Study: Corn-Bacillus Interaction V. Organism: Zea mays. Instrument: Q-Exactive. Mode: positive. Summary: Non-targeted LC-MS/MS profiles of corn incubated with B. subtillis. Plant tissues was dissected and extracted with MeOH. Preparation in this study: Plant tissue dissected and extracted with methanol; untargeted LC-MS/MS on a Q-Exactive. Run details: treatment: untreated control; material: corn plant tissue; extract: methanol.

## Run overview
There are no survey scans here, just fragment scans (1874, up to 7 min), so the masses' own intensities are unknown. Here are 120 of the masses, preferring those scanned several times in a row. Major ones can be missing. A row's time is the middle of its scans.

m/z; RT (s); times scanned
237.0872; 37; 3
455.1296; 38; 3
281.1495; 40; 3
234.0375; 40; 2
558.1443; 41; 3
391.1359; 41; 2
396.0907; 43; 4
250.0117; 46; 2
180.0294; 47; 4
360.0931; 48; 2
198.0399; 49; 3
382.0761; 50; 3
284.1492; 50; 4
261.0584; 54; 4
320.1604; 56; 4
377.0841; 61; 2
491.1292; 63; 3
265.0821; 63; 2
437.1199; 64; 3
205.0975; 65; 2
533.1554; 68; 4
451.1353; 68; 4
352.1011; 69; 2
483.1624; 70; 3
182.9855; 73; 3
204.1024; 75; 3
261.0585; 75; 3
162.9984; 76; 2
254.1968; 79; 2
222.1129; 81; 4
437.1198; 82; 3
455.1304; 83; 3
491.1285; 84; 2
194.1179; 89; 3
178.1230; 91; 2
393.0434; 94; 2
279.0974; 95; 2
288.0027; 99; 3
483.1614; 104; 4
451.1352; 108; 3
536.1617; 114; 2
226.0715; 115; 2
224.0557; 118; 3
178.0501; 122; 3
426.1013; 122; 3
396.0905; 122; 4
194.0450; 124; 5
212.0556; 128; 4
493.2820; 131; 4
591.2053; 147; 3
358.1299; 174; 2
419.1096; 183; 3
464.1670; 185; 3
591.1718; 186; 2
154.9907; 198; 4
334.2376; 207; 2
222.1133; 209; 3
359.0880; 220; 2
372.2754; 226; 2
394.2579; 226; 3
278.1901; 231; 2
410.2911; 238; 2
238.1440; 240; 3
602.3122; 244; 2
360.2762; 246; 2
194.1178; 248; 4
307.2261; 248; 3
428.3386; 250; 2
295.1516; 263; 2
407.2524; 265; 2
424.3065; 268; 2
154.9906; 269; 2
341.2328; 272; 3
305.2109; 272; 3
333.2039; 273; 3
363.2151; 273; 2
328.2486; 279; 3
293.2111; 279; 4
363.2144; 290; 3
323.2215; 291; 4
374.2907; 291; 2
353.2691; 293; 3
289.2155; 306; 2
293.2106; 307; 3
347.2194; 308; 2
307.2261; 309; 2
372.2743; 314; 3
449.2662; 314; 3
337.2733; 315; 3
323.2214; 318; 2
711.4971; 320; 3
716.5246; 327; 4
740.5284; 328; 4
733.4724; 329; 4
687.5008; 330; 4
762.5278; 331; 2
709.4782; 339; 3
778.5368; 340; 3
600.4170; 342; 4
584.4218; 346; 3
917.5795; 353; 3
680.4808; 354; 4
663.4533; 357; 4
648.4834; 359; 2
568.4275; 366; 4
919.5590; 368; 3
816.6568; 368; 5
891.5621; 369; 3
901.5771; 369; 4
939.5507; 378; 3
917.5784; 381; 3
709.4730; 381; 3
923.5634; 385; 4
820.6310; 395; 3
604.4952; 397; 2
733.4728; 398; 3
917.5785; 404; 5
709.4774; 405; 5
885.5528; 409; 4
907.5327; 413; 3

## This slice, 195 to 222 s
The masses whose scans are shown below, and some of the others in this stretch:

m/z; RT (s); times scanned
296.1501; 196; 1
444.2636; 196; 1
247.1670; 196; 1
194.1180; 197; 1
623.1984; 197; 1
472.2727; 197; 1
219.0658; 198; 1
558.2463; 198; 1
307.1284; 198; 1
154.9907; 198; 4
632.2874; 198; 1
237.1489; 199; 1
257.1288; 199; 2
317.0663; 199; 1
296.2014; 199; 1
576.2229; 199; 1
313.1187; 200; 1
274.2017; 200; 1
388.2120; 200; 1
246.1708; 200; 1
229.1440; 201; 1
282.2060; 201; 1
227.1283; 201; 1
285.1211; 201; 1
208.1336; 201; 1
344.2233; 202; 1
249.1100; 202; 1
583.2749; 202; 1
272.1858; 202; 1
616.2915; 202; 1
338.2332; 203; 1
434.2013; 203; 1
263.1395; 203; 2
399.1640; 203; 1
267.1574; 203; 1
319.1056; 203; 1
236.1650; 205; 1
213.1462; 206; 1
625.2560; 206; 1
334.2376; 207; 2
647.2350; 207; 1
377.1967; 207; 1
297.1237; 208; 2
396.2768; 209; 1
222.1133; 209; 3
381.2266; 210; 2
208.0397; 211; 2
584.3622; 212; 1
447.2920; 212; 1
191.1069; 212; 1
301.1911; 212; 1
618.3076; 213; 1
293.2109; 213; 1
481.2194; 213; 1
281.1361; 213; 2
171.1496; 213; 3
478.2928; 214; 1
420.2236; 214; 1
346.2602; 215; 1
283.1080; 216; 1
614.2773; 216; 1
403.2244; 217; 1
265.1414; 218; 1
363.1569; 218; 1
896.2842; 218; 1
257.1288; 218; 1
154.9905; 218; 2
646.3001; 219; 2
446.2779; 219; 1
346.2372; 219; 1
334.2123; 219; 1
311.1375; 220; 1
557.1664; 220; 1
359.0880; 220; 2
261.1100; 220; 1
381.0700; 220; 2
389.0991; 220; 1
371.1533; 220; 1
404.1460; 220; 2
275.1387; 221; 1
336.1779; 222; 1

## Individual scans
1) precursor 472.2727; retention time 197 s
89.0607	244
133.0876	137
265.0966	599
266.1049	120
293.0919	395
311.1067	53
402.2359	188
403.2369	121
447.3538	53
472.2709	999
Fragments with one fitting formula: 89.0607 C4H9O2+.

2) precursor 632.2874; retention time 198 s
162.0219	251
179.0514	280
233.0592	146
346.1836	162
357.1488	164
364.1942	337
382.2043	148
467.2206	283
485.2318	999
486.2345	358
Ion C28H46N3O11S+, likely [M+H]+ of C28H45N3O11S; structure open. Estimated probability 0.79. Class: Carboxylic acids and derivatives. This scan alone may not settle the call.
Peak assignments:
  382.2043 C20H32NO4S+
  364.1942 C20H30NO3S+
  179.0514 C8H9N3S+•
  162.0219 C5H8NO3S+

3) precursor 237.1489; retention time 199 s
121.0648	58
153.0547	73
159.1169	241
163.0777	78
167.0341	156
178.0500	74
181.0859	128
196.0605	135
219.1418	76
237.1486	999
Ion formula C14H21O3+; adduct and structure open. This scan alone may not settle the call.

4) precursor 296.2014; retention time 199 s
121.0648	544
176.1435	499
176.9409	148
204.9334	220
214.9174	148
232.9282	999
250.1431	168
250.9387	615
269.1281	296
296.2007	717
Ion formula probably C20H26NO+. Some main peaks are unassigned, so the spectrum may be mixed.

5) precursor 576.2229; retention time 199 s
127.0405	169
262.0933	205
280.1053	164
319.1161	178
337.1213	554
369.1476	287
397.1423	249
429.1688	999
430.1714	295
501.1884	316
Neutral losses: C2H5NO2 to 501.1884.

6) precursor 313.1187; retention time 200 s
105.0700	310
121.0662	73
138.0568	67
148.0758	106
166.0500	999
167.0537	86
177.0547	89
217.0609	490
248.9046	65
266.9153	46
Ion C17H17N2O4+, likely [M+H]+ of C17H16N2O4; structure open. Estimated probability 0.89.
Possible structures for C17H16N2O4 [M+H]+ (probability):
  COc1ccc2c(c1)oc(=O)n2C(=O)NCCc1ccccc1 (in silico), p=8%
  COc1ccc2oc(=O)n(C(=O)NCCc3ccccc3)c2c1 (in silico), p=6%
  other, p=86%
Peak assignments:
  217.0609 C11H9N2O3+ (loss of C6H8O)
  177.0547 C10H9O3+
  166.0500 C8H8NO3+
  148.0758 C9H10NO+
  105.0700 C8H9+

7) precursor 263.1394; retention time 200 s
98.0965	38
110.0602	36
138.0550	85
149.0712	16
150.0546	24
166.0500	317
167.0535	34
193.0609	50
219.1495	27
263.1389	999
Ion C14H19N2O3+, likely [M+H]+ of C14H18N2O3; structure open. Estimated probability 0.90.
Peak assignments:
  263.1389 C14H19N2O3+ precursor
  219.1495 C13H19N2O+ (loss of CO2)
  193.0609 C9H9N2O3+ (loss of C5H10)
  166.0500 C8H8NO3+ (loss of C6H11N)
  150.0546 C8H8NO2+
  149.0712 C8H9N2O+
  138.0550 C7H8NO2+
  110.0602 C6H8NO+
  98.0965 C6H12N+

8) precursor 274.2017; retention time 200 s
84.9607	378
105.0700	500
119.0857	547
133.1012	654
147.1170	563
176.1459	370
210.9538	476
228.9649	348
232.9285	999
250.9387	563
Ion formula probably C14H28NO4+. This scan alone may not settle the call.

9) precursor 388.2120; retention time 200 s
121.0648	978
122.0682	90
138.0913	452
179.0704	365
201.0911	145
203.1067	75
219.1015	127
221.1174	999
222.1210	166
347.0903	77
Ion formula probably C22H30NO5+. Estimated probability 0.64.
Peak assignments:
  221.1174 C13H17O3+
  219.1015 C13H15O3+
  203.1067 C13H15O2+
  201.0911 C13H13O2+
  179.0704 C10H11O3+
  138.0913 C8H12NO+
  121.0648 C8H9O+

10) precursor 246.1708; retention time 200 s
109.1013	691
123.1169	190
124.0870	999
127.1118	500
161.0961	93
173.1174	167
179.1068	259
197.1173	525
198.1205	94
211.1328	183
Ion C12H24NO4+, likely [M+NH4]+ of C12H20O4; structure open. Estimated probability 0.95. Class: Keto acids and derivatives.
Peak assignments:
  211.1328 C12H19O3+ (loss of H2O + NH3)
  197.1173 C11H17O3+
  179.1068 C11H15O2+
  173.1174 C9H17O3+ (loss of C3H7NO)
  161.0961 C11H13O+
  127.1118 C8H15O+
  123.1169 C9H15+
  109.1013 C8H13+

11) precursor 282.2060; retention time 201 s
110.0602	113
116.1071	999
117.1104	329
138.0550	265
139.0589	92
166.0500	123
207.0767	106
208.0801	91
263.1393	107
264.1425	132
Ion C16H28NO3+, likely [M+H]+ of C16H27NO3; structure open. Estimated probability 0.85.
Peak assignments:
  138.0550 C7H8NO2+
  116.1071 C6H14NO+
  110.0602 C6H8NO+

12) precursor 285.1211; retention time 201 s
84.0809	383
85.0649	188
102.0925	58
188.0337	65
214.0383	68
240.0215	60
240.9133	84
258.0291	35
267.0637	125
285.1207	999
Elutes with scan 7, and together they fit one molecule, C14H18N2O3, as [M+H]+ there and [M+Na]+ here. The ion is then C14H18N2NaO3+.
Peak assignments:
  285.1207 C14H18N2NaO3+ precursor
  188.0337 C10H6NO3+
  102.0925 C5H12NO+
  85.0649 C5H9O+
  84.0809 C5H10N+

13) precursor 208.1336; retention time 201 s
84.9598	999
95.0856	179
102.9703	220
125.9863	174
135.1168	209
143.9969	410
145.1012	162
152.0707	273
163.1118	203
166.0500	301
Ion formula probably C12H18NO2+. This spectrum alone may not be enough to confirm it. Some main peaks are unassigned, so the spectrum may be mixed.

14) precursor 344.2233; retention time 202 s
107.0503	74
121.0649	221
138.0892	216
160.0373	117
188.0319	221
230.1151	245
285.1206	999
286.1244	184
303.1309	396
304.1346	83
Ion formula probably C21H30NO3+. This scan alone may not settle the call. Some main peaks are unassigned, so the spectrum may be mixed.

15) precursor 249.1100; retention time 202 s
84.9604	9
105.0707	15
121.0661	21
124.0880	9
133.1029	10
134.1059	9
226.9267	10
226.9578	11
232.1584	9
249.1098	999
Ion formula probably C12H18NaO4+.

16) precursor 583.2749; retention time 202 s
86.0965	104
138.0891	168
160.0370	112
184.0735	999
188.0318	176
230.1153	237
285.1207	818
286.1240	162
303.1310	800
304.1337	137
Fragments with one fitting formula: 86.0965 C5H12N+.

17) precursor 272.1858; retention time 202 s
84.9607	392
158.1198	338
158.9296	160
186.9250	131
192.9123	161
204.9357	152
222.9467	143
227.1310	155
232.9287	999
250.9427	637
Ion formula probably C14H26NO4+. Some main peaks are unassigned, so the spectrum may be mixed.

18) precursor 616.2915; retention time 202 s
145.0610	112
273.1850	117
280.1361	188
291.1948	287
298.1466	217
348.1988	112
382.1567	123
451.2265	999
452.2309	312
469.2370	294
Ion formula probably C28H46N3O10S+. Another ion of the same compound would help confirm this. Estimated probability 0.58.
Peak assignments:
  469.2370 C23H37N2O6S+
  348.1988 C20H30NO2S+
  298.1466 C15H24NO3S+
  291.1948 C18H27O3+
  280.1361 C15H22NO2S+
  273.1850 C18H25O2+
  145.0610 C5H9N2O3+

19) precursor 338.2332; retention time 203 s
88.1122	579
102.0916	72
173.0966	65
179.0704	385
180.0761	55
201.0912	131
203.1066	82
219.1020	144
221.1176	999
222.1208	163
Ion formula probably C19H32NO4+. Estimated probability 0.75.
Peak assignments:
  221.1176 C13H17O3+
  179.0704 C10H11O3+
  173.0966 C12H13O+
  102.0916 C5H12NO+
  88.1122 C5H14N+

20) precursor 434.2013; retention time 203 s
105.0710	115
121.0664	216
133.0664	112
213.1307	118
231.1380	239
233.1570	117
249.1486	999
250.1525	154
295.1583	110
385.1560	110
No annotation.

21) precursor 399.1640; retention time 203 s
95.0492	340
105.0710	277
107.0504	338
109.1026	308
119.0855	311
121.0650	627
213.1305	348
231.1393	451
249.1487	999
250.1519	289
Ion formula probably C19H27O9+. Estimated probability 0.59.
Peak assignments:
  249.1487 C15H21O3+
  231.1393 C15H19O2+
  121.0650 C8H9O+
  119.0855 C9H11+
  105.0710 C8H9+
  95.0492 C6H7O+

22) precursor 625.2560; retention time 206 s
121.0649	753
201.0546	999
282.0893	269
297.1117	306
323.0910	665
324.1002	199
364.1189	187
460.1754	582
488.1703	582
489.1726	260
[M+H]+ of C36H36N2O8; a weak lead is Cannabisin D, COc1cc(C2c3cc(O)c(OC)cc3C=C(C(=O)NCCc3ccc(O)cc3)C2C(=O)NCCc2ccc(O)cc2)ccc1O or something close to it. Estimated probability 0.51.
Possible structures for C36H36N2O8 [M+H]+ (probability):
  Cannabisin D, COc1cc(C2c3cc(O)c(OC)cc3C=C(C(=O)NCCc3ccc(O)cc3)C2C(=O)NCCc2ccc(O)cc2)ccc1O, p=32%
  COc1cc(C2c3cc(O)c(OC)cc3C(=CC(=O)NCCc3ccc(O)cc3)C2C(=O)NCCc2ccc(O)cc2)ccc1O, p=8%
  Grossamide or its isomer, COc1cc(C2Oc3c(OC)cc(C=CC(=O)NCCc4ccc(O)cc4)cc3C2C(=O)NCCc2ccc(O)cc2)ccc1O, p=6%
  Heliotropamide, COc1cc(C=C2C(=O)N(CCc3ccc(O)cc3)C(c3ccc(O)c(OC)c3)C2C(=O)NCCc2ccc(O)cc2)ccc1O, p=3%
  COc1cc(C=C(C(=O)NCCc2ccc(O)cc2)C(=Cc2ccc(O)c(OC)c2)C(=O)NCCc2ccc(O)cc2)ccc1O, p=3%
  other, p=48%
Peak assignments:
  488.1703 C28H26NO7+
  460.1754 C27H26NO6+
  364.1189 C21H18NO5+
  323.0910 C19H15O5+
  297.1117 C18H17O4+
  282.0893 C17H14O4+•
  201.0546 C12H9O3+
  121.0649 C8H9O+

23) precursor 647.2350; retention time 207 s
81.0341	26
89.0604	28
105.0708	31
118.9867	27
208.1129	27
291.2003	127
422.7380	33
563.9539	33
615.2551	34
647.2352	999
Elutes with scan 22, and together they fit one molecule, C36H36N2O8, as [M+H]+ there and [M+Na]+ here. [M+Na]+ of C36H36N2O8; a weak lead is Cannabisin D, COc1cc(C2c3cc(O)c(OC)cc3C=C(C(=O)NCCc3ccc(O)cc3)C2C(=O)NCCc2ccc(O)cc2)ccc1O or something close to it. Another ion of the same compound would help confirm this. Estimated probability 0.51.
Peak assignments:
  647.2352 C36H36N2NaO8+ precursor
  291.2003 C21H25N+•
  208.1129 C15H14N+
  105.0708 C8H9+
  81.0341 C5H5O+

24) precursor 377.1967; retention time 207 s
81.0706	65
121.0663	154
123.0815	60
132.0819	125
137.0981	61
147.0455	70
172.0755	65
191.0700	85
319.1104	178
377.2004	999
Fragments with one fitting formula: 132.0819 C9H10N+, 123.0815 C8H11O+, 81.0706 C6H9+.

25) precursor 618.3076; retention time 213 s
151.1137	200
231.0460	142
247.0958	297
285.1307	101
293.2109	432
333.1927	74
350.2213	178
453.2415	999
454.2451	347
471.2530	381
Ion formula probably C28H48N3O10S+. Estimated probability 0.67.
Possible structures for C28H47N3O10S [M+H]+ (probability):
  CCCCCC(O)C(C=CC(=O)CCCCCCCC(=O)O)SCC(NC(=O)CCC(N)C(=O)O)C(=O)NCC(=O)O (in silico), p=13%
  other, p=87%
Peak assignments:
  471.2530 C23H39N2O6S+
  333.1927 C16H29O7+
  293.2109 C18H29O3+
  247.0958 C14H15O4+
  231.0460 C4H11N2O9+

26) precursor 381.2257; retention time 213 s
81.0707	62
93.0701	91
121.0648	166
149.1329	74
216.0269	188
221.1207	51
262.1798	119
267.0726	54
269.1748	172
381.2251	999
Ion formula probably C21H33O6+. This scan alone may not settle the call. Estimated probability 0.72.
Peak assignments:
  381.2251 C21H33O6+ precursor
  269.1748 C15H25O4+
  149.1329 C11H17+
  121.0648 C8H9O+
  93.0701 C7H9+
  81.0707 C6H9+

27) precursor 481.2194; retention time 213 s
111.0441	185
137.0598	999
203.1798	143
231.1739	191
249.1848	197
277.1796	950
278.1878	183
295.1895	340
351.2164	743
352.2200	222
No confident match or formula.

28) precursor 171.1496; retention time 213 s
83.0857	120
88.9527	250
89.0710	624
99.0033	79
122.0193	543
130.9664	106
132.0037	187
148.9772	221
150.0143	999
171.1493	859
Ion formula probably C9H19N2O+. This spectrum alone may not be enough to confirm it. Some main peaks are unassigned, so the spectrum may be mixed.

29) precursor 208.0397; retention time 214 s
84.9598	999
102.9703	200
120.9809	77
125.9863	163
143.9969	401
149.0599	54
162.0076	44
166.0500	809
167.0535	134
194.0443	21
Reads as calcium adduct ion (CaC7H10N3O2+). This scan alone may not settle the call. Estimated probability 0.79.

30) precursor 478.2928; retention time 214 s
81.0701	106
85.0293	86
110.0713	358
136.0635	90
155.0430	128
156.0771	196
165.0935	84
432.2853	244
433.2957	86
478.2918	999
Neutral losses: CH2O2 to 432.2853. Fragments with one fitting formula: 85.0293 C4H5O2+, 81.0701 C6H9+. Ranked ion formulas (unconfirmed): C25H40N3O6+ 0.27.

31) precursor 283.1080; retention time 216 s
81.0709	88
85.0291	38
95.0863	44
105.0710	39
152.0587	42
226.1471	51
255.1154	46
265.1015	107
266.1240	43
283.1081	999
Ion formula C16H15N2O3+; adduct and structure open. This scan alone may not settle the call.

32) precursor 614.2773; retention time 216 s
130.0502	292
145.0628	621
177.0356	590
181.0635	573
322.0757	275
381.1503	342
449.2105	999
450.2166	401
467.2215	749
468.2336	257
Ion formula probably C28H44N3O10S+. This scan alone may not settle the call. Estimated probability 0.68.
Peak assignments:
  467.2215 C23H35N2O6S+
  177.0356 C8H7N3S+•
  145.0628 C8H7N3+•
  130.0502 C5H8NO3+

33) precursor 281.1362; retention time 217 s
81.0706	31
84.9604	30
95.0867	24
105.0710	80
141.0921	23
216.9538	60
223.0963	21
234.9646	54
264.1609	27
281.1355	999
Fragments with one fitting formula: 141.0921 C8H13O2+, 105.0710 C8H9+, 95.0867 C7H11+, 81.0706 C6H9+.

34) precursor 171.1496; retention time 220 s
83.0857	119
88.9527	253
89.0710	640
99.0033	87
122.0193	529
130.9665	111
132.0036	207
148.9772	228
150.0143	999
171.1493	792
Ion formula probably C9H19N2O+. This spectrum alone may not be enough to confirm it. Some main peaks are unassigned, so the spectrum may be mixed.

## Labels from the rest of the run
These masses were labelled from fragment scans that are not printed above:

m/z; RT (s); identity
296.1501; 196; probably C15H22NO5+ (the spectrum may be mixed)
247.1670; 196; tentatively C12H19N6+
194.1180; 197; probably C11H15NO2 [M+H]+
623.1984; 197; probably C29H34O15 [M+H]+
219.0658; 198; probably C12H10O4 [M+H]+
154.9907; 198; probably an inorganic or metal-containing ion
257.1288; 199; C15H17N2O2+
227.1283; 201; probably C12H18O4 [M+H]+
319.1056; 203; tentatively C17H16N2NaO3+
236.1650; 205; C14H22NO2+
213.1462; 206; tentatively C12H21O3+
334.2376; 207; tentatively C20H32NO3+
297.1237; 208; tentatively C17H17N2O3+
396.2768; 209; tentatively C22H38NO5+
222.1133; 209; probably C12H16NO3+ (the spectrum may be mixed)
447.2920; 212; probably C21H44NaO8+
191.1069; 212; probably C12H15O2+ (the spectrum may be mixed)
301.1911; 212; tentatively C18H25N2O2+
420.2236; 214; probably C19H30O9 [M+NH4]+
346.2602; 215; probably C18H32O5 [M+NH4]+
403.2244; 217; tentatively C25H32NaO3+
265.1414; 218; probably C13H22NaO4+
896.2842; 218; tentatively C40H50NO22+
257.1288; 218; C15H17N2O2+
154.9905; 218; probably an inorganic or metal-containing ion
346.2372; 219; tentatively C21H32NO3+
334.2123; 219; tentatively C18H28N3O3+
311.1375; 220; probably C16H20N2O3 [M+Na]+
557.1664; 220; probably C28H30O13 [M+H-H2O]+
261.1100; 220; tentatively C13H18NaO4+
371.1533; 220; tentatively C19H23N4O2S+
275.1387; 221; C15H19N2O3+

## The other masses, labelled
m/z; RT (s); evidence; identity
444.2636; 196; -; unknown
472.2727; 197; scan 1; unknown
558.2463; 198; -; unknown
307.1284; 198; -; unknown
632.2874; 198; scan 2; probably C28H45N3O11S [M+H]+
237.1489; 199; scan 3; probably C14H21O3+
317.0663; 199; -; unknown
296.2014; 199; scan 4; tentatively C20H26NO+ (the spectrum may be mixed)
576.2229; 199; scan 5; unknown
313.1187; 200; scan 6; probably C17H16N2O4 [M+H]+
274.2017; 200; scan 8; tentatively C14H28NO4+
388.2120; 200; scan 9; tentatively C22H30NO5+
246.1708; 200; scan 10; probably C12H20O4 [M+NH4]+
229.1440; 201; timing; probably [M+H]+ of the molecule that gives 246.1708 (C12H20O4)
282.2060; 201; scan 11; probably C16H27NO3 [M+H]+
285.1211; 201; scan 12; tentatively C14H18N2NaO3+
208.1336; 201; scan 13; tentatively C12H18NO2+ (the spectrum may be mixed)
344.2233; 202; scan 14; tentatively C21H30NO3+ (the spectrum may be mixed)
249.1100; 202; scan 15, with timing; probably [M+Na]+ of the molecule that gives 227.1283 (C12H18O4)
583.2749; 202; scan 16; unknown
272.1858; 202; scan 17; tentatively C14H26NO4+ (the spectrum may be mixed)
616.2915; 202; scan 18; tentatively C28H46N3O10S+
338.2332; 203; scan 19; tentatively C19H32NO4+
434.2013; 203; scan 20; unknown
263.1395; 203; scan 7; probably C14H18N2O3 [M+H]+
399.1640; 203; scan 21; tentatively C19H27O9+
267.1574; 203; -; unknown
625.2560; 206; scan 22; tentatively Cannabisin D or an isomer, C36H36N2O8 [M+H]+
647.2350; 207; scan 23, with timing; probably [M+Na]+ of the molecule that gives 625.2560 (tentatively Cannabisin D or an isomer)
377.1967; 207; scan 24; unknown
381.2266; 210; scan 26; tentatively C21H33O6+
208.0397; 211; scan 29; probably a calcium adduct ion
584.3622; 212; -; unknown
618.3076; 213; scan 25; tentatively C28H48N3O10S+
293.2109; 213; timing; probably [M+H-2H2O]+ of the molecule that gives 346.2602 (C18H32O5)
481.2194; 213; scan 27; unknown
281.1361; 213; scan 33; unknown
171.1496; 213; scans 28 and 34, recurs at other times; tentatively C9H19N2O+ (the spectrum may be mixed) (perhaps background, or a peak's tail)
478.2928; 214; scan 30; unknown
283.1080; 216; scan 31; probably C16H15N2O3+
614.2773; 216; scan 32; tentatively C28H44N3O10S+
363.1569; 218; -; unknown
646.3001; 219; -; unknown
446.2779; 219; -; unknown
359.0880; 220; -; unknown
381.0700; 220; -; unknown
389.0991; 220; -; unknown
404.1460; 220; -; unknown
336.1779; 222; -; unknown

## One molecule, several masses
- At 200 s, 2 masses probably come from one molecule, C12H20O4: 246.1708 [M+NH4]+ and 229.1440 [M+H]+.
- At 201 s, 2 masses probably come from one molecule, C12H18O4: 227.1283 [M+H]+ and 249.1100 [M+Na]+.
- At 206 s, 2 masses probably come from one molecule, tentatively Cannabisin D or an isomer (C36H36N2O8): 625.2560 [M+H]+ and 647.2350 [M+Na]+.
- At 215 s, 2 masses probably come from one molecule, C18H32O5: 346.2602 [M+NH4]+ and 293.2109 [M+H-2H2O]+.